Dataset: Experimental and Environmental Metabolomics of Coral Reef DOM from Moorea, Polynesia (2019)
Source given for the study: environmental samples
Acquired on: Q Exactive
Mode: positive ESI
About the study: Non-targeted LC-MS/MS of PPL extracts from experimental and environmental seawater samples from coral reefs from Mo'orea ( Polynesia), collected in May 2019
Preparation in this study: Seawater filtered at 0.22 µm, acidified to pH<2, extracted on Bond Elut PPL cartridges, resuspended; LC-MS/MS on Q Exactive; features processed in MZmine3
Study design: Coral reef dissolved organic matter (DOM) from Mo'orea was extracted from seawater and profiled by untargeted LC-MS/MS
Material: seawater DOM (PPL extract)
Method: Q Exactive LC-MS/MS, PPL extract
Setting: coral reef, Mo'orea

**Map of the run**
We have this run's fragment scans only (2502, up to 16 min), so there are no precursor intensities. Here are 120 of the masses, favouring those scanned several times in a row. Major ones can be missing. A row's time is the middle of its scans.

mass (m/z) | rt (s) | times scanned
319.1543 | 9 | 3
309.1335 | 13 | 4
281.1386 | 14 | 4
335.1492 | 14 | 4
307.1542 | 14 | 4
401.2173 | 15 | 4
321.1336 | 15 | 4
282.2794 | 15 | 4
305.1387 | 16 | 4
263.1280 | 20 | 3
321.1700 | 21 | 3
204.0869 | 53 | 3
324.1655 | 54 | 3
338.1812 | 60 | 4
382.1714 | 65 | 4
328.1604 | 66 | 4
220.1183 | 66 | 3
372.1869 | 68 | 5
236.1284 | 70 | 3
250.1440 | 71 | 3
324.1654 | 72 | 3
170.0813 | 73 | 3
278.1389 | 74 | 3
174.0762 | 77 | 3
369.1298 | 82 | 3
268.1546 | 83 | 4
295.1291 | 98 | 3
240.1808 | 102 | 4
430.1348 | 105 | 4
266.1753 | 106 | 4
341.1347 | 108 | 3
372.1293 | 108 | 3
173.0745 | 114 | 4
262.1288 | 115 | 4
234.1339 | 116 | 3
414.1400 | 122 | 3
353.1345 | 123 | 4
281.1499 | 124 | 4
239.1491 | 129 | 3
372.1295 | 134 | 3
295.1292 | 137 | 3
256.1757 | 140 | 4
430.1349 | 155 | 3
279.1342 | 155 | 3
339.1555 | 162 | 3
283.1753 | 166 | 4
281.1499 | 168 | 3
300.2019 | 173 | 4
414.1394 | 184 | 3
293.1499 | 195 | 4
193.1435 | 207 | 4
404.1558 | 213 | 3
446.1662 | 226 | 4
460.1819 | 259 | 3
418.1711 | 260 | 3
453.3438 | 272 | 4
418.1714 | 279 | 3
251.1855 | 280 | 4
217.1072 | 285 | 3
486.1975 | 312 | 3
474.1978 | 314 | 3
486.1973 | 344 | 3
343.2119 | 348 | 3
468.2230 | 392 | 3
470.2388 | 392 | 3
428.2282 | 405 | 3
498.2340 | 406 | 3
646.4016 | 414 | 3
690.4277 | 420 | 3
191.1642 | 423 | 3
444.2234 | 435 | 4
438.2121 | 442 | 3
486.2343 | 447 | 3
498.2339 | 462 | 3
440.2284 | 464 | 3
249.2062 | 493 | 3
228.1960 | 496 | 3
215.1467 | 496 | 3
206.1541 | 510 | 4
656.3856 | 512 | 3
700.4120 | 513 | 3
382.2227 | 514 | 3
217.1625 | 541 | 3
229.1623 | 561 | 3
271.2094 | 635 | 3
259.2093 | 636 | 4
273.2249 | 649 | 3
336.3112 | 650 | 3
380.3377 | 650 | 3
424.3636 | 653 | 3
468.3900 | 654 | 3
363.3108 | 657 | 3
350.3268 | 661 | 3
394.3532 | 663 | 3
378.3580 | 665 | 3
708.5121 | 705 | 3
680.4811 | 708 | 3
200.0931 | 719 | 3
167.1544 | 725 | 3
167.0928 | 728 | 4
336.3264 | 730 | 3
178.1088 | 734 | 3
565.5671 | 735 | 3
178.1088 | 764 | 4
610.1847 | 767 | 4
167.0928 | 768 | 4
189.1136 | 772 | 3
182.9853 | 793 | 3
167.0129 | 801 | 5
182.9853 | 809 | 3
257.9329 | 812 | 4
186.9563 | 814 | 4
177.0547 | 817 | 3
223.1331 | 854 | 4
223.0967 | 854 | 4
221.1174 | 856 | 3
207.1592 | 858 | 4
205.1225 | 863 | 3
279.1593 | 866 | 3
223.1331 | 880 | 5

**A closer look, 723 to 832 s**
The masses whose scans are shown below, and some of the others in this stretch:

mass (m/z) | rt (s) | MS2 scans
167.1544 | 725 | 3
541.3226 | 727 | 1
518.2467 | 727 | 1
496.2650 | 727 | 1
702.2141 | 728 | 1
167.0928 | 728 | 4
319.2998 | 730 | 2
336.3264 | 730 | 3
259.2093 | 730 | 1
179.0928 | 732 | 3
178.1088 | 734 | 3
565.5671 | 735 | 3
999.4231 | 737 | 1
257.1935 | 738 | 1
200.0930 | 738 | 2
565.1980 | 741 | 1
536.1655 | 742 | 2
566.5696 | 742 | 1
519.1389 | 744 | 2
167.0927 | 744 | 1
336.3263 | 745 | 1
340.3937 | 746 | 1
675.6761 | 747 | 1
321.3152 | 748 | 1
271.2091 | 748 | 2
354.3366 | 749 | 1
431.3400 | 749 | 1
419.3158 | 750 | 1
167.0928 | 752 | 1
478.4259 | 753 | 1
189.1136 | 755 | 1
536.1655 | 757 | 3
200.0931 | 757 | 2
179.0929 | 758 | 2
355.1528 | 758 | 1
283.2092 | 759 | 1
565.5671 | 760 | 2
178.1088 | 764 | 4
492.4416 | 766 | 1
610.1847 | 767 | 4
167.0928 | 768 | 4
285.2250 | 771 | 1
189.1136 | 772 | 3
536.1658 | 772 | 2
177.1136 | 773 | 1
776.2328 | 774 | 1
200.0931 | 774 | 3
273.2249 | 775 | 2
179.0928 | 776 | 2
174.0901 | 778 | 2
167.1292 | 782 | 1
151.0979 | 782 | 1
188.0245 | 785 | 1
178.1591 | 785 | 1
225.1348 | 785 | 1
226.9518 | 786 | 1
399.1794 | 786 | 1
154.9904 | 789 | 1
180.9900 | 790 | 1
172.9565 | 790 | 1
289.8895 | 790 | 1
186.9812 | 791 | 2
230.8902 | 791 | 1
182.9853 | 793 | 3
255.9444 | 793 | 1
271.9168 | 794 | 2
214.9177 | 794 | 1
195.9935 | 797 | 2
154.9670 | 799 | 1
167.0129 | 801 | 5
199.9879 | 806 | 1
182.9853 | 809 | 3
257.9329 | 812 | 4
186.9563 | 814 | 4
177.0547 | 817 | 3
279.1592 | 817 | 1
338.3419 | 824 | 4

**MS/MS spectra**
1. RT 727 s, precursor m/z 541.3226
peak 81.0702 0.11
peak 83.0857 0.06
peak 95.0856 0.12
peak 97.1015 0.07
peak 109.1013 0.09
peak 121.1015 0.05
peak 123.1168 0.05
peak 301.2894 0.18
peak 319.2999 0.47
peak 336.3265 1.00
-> Small ions: 123.1168 C9H15+, 121.1015 C9H13+, 109.1013 C8H13+, 97.1015 C7H13+, 95.0856 C7H11+, 83.0857 C6H11+, 81.0702 C6H9+. Formula candidates: C26H45N4O8+, score 0.09.

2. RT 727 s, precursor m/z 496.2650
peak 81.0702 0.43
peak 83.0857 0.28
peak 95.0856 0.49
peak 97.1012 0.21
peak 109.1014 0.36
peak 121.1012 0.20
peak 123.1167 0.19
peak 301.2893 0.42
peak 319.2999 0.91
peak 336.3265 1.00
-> Small ions: 123.1167 C9H15+, 121.1012 C9H13+, 109.1014 C8H13+, 97.1012 C7H13+, 95.0856 C7H11+, 83.0857 C6H11+, 81.0702 C6H9+. Formula candidates: C26H43NO4PS+, score 0.12.

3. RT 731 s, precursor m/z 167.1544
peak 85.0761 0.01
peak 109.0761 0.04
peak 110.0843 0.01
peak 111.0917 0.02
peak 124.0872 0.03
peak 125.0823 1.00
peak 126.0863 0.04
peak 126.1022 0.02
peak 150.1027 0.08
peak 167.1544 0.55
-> Unknown.

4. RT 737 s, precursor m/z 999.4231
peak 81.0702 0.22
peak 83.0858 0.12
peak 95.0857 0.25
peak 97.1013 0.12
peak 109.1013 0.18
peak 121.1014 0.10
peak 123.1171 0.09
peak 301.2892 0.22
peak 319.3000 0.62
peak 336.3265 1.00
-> Small ions: 123.1171 C9H15+, 121.1014 C9H13+, 109.1013 C8H13+, 97.1013 C7H13+, 95.0857 C7H11+, 83.0858 C6H11+, 81.0702 C6H9+.

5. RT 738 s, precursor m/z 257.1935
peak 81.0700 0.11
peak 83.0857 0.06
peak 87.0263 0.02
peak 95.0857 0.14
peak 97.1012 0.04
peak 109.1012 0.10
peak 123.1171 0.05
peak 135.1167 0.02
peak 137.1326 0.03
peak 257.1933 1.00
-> Likely formula C15H28OS ([M+H]+, ion C15H29OS+).
Peak formulas, by exact mass:
81.0700 = C6H9+
83.0857 = C6H11+
87.0263 = C4H7S+
95.0857 = C7H11+
97.1012 = C7H13+
109.1012 = C8H13+
123.1171 = C9H15+
135.1167 = C10H15+
137.1326 = C10H17+
257.1933 = C15H29OS+ precursor

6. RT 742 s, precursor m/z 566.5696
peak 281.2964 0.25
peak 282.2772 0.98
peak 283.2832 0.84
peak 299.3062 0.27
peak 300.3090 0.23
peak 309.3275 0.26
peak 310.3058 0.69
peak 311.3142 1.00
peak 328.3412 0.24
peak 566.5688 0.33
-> Ion formula C36H73N2O2+; adduct and structure open. What was isolated is the M+1 isotope of that ion.

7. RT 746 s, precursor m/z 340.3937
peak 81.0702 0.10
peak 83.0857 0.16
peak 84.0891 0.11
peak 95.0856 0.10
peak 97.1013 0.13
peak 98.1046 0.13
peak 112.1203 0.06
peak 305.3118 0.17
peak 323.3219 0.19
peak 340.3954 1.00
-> Small ions: 97.1013 C7H13+, 95.0856 C7H11+, 83.0857 C6H11+, 81.0702 C6H9+.

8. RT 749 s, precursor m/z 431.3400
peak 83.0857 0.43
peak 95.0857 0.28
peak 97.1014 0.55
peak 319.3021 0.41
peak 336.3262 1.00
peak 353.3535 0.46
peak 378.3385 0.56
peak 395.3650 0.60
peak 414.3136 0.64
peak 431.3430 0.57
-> Losses from the precursor: NH3 to 414.3136. Small ions: 97.1014 C7H13+, 95.0857 C7H11+, 83.0857 C6H11+.

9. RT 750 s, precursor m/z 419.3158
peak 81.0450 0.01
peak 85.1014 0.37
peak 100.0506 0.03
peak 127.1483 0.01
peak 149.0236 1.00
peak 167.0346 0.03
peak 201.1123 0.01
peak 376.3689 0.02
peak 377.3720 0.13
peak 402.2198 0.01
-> Tentatively Diisononyl phthalate, CC(C)CCCCCCOC(=O)c1ccccc1C(=O)OCCCCCCC(C)C or a related isomer (C26H42O4, [M+H]+). Likely class: Benzene and substituted derivatives.
Peak formulas, by exact mass:
85.1014 = C6H13+
149.0236 = C8H5O3+

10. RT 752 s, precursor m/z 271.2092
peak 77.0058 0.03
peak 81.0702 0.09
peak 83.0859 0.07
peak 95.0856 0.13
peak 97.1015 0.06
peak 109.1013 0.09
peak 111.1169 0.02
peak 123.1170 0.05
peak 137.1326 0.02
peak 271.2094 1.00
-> Likely formula C16H30OS ([M+H]+, ion C16H31OS+).
Peak formulas, by exact mass:
77.0058 = C2H5OS+
81.0702 = C6H9+
83.0859 = C6H11+
95.0856 = C7H11+
97.1015 = C7H13+
109.1013 = C8H13+
111.1169 = C8H15+
123.1170 = C9H15+
137.1326 = C10H17+
271.2094 = C16H31OS+ precursor

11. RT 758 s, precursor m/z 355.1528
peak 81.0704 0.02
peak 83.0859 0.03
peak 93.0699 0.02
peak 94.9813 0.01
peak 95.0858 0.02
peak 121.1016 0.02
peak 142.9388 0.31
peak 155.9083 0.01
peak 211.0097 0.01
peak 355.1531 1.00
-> Small ions: 121.1016 C9H13+, 95.0858 C7H11+, 93.0699 C7H9+, 83.0859 C6H11+, 81.0704 C6H9+.

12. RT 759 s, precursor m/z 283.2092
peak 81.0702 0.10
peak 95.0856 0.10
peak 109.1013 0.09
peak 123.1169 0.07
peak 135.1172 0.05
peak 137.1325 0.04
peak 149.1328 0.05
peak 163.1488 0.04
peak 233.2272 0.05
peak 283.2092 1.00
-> Tentative composition C17H31OS+.
Peak formulas, by exact mass:
81.0702 = C6H9+
95.0856 = C7H11+
109.1013 = C8H13+
123.1169 = C9H15+
135.1172 = C10H15+
137.1325 = C10H17+
149.1328 = C11H17+
163.1488 = C12H19+
233.2272 = C17H29+
283.2092 = C17H31OS+ precursor

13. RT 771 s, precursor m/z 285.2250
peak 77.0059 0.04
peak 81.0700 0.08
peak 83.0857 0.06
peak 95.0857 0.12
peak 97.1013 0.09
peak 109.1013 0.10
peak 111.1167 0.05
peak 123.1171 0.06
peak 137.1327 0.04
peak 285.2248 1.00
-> Likely formula C17H32OS ([M+H]+, ion C17H33OS+).
Peak formulas, by exact mass:
77.0059 = C2H5OS+
81.0700 = C6H9+
83.0857 = C6H11+
95.0857 = C7H11+
97.1013 = C7H13+
109.1013 = C8H13+
111.1167 = C8H15+
123.1171 = C9H15+
137.1327 = C10H17+
285.2248 = C17H33OS+ precursor

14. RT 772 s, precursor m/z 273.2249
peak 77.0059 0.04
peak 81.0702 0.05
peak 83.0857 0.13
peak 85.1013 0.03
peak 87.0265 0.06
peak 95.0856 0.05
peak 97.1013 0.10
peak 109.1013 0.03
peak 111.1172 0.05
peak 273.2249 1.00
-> Likely formula C16H32OS ([M+H]+, ion C16H33OS+).
Peak formulas, by exact mass:
77.0059 = C2H5OS+
81.0702 = C6H9+
83.0857 = C6H11+
85.1013 = C6H13+
87.0265 = C4H7S+
95.0856 = C7H11+
97.1013 = C7H13+
109.1013 = C8H13+
111.1172 = C8H15+
273.2249 = C16H33OS+ precursor

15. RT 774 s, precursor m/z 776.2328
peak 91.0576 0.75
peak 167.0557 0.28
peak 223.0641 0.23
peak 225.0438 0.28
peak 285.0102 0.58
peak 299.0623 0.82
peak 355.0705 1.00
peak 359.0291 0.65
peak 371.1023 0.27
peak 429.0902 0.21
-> Reads as siloxane background ion.

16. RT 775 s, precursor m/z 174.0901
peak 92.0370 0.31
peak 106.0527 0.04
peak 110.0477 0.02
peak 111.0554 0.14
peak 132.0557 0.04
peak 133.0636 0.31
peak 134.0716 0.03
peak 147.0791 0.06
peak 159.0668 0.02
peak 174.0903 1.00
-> Losses from the precursor: HCN to 147.0791. Small ions: 159.0668 C8H7N4+, 134.0716 C7H8N3+, 132.0557 C7H6N3+.

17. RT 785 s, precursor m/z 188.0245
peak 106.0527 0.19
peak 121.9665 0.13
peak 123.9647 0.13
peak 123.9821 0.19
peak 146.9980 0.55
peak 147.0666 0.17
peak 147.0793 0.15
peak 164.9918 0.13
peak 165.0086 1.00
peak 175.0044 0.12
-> Probably not a sample metabolite as such: iron adduct ion, FeC5H12N2O2+. A better scan would help confirm this.

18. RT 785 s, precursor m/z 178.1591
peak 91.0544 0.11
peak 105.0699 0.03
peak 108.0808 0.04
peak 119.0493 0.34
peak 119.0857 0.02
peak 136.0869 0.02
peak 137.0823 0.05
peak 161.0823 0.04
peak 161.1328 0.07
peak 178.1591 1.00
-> Likely formula C12H19N ([M+H]+, ion C12H20N+).

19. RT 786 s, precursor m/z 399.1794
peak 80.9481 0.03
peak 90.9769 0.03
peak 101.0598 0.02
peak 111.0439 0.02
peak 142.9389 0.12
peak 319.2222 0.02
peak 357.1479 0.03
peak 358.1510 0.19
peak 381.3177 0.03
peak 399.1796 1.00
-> Losses from the precursor: SO3 to 319.2222. Small ions: 111.0439 C6H7O2+, 101.0598 C5H9O2+.

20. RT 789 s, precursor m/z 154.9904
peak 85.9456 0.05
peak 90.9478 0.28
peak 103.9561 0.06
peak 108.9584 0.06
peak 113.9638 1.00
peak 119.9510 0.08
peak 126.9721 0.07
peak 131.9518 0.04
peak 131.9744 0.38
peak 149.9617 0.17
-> Reads as inorganic or metal-containing ion.

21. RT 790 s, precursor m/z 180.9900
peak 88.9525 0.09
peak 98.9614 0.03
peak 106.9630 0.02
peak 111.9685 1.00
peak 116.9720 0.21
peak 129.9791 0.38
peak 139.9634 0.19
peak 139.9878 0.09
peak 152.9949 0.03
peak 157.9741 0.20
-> Reads as inorganic or metal-containing ion.

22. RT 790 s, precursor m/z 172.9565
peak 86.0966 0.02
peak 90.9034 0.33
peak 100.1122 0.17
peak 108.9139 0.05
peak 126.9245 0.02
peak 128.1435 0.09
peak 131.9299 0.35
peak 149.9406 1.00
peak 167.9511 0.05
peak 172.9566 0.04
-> Probably not a sample metabolite as such: iron adduct ion, FeC4H6N2Cl+.

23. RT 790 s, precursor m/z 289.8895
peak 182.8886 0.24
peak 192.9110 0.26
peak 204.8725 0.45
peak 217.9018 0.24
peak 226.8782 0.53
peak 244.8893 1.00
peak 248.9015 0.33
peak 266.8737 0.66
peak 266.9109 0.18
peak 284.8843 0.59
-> Reads as inorganic or metal-containing ion.

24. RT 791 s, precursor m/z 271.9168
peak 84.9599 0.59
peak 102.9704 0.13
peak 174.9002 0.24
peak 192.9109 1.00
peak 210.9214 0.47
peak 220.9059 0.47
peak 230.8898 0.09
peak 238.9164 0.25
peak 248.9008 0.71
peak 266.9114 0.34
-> Reads as inorganic or metal-containing ion.

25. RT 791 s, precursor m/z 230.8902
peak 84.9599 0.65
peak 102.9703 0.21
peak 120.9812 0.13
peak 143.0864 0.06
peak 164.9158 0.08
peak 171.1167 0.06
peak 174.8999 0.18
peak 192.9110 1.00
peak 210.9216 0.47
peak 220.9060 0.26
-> Reads as inorganic or metal-containing ion.

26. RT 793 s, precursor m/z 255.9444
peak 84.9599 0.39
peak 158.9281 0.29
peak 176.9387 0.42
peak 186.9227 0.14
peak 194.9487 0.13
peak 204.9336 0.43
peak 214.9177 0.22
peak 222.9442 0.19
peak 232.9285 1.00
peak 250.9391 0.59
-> Reads as inorganic or metal-containing ion.

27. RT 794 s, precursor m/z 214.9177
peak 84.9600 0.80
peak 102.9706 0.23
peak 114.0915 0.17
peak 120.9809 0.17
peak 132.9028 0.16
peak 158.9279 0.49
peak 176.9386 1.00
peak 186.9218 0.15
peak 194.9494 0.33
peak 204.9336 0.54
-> Reads as inorganic or metal-containing ion.

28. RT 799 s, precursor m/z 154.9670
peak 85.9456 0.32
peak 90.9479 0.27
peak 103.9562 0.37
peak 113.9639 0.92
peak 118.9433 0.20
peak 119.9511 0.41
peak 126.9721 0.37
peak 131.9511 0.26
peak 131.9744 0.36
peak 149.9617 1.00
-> Reads as inorganic or metal-containing ion.

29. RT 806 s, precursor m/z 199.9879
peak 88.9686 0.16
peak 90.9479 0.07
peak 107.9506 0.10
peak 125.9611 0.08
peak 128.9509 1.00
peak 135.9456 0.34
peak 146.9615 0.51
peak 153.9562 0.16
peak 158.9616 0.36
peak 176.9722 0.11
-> Reads as inorganic or metal-containing ion.

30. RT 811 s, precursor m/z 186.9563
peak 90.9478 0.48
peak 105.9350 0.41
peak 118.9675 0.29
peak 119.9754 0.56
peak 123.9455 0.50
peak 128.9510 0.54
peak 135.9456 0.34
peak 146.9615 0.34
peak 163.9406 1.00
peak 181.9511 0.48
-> Reads as inorganic or metal-containing ion.

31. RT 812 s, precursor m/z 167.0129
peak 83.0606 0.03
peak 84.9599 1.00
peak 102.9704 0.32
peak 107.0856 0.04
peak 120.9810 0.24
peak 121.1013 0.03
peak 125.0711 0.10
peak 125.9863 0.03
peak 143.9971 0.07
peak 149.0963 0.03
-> Reads as inorganic or metal-containing ion.

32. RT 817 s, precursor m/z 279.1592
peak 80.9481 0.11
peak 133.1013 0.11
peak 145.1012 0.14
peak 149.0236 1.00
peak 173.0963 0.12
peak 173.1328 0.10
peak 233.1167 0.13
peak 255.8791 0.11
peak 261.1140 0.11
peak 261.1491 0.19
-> Likely formula C16H22O4 ([M+H]+, ion C16H23O4+).
Structure candidates for C16H22O4 [M+H]+, most likely first:
Dibutyl phthalate, CCCCOC(=O)c1ccccc1C(=O)OCCCC (0.29)
Octyl hydrogen phthalate, CCCCCCCCOC(=O)c1ccccc1C(=O)O (0.05)
Diisobutyl phthalate, CC(C)COC(=O)c1ccccc1C(=O)OCC(C)C (0.04)
none of these (0.62)
Peak formulas, by exact mass:
133.1013 = C10H13+
145.1012 = C11H13+
149.0236 = C8H5O3+
173.0963 = C12H13O+
173.1328 = C13H17+
233.1167 = C14H17O3+
261.1491 = C16H21O3+

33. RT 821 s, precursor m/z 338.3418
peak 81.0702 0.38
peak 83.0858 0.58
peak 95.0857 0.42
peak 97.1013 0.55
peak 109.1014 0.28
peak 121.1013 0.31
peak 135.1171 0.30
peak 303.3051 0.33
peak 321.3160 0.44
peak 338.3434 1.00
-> Likely formula C22H43NO ([M+H]+, ion C22H44NO+). Likely class: Fatty Acyls.
Peak formulas, by exact mass:
81.0702 = C6H9+
83.0858 = C6H11+
95.0857 = C7H11+
97.1013 = C7H13+
109.1014 = C8H13+
121.1013 = C9H13+
135.1171 = C10H15+
303.3051 = C22H39+
321.3160 = C22H41O+
338.3434 = C22H44NO+ precursor

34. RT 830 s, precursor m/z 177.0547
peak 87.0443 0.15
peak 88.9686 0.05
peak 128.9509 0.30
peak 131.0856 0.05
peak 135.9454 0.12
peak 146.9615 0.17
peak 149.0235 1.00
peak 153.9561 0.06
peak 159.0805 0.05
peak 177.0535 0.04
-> Tentatively Monoethyl phthalate, CCOC(=O)c1ccccc1C(=O)O (C10H10O4, [M+H-H2O]+).
Structure candidates for C10H10O4 [M+H-H2O]+, most likely first:
Monoethyl phthalate, CCOC(=O)c1ccccc1C(=O)O (0.56)
none of these (0.44)
Peak formulas, by exact mass:
149.0235 = C8H5O3+
177.0535 = C10H9O3+ precursor

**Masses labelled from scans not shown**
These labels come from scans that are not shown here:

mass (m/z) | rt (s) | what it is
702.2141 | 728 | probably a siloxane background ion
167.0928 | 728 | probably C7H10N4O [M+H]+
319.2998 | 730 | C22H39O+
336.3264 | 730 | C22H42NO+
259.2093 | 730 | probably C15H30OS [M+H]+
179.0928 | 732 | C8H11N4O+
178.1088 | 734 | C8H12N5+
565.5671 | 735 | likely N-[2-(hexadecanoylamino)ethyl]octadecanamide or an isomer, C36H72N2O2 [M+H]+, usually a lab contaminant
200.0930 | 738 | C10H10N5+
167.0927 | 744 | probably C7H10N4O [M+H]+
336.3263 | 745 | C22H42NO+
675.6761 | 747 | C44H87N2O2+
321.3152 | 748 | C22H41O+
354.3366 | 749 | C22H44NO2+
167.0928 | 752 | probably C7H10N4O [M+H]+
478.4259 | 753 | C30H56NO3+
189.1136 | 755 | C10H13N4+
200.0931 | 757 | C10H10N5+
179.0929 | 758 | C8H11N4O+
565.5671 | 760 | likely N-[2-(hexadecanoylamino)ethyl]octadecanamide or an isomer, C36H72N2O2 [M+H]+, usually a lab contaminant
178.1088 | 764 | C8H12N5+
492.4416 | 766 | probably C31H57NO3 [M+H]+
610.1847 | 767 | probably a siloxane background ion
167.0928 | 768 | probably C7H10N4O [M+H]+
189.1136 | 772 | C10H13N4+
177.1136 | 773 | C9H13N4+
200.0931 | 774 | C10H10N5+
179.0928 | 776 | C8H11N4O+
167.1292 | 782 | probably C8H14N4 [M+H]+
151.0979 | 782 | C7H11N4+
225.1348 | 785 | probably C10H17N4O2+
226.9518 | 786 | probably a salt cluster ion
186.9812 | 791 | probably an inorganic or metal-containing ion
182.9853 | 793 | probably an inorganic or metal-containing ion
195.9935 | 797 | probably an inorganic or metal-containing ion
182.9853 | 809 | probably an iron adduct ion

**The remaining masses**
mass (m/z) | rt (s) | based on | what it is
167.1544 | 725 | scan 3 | unknown
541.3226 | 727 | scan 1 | unknown
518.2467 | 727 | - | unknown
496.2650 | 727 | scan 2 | unknown
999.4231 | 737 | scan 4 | unknown
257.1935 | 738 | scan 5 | probably C15H28OS [M+H]+
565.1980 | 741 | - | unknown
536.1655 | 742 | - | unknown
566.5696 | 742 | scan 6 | perhaps an isotope peak of C36H73N2O2+
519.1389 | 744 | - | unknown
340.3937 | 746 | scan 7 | unknown
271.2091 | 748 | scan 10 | probably C16H30OS [M+H]+
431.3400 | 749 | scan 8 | unknown
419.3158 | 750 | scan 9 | tentatively Diisononyl phthalate or an isomer, C26H42O4 [M+H]+, usually a lab contaminant
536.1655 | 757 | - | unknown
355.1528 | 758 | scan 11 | unknown
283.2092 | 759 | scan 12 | tentatively C17H31OS+
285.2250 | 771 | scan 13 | probably C17H32OS [M+H]+
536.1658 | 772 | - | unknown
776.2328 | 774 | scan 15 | probably a siloxane background ion
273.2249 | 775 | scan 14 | probably C16H32OS [M+H]+
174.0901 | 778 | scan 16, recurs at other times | unknown (perhaps background, or a peak's tail)
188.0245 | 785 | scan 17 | probably an iron adduct ion
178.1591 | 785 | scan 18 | probably C12H19N [M+H]+
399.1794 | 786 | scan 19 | unknown
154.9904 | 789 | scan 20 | probably an inorganic or metal-containing ion
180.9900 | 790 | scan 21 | probably an inorganic or metal-containing ion
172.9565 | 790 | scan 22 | probably an iron adduct ion
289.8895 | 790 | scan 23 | probably an inorganic or metal-containing ion
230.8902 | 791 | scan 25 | probably an inorganic or metal-containing ion
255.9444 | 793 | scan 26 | probably an inorganic or metal-containing ion
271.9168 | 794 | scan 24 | probably an inorganic or metal-containing ion
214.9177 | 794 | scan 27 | probably an inorganic or metal-containing ion
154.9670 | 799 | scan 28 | probably an inorganic or metal-containing ion
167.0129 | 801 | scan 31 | probably an inorganic or metal-containing ion
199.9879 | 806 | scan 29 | probably an inorganic or metal-containing ion
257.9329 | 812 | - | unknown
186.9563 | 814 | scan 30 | probably an inorganic or metal-containing ion
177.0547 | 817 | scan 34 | tentatively Monoethyl phthalate, C10H10O4 [M+H-H2O]+, usually a lab contaminant
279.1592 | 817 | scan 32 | probably C16H22O4 [M+H]+
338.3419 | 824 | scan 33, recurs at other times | probably C22H43NO [M+H]+ (perhaps background, or a peak's tail)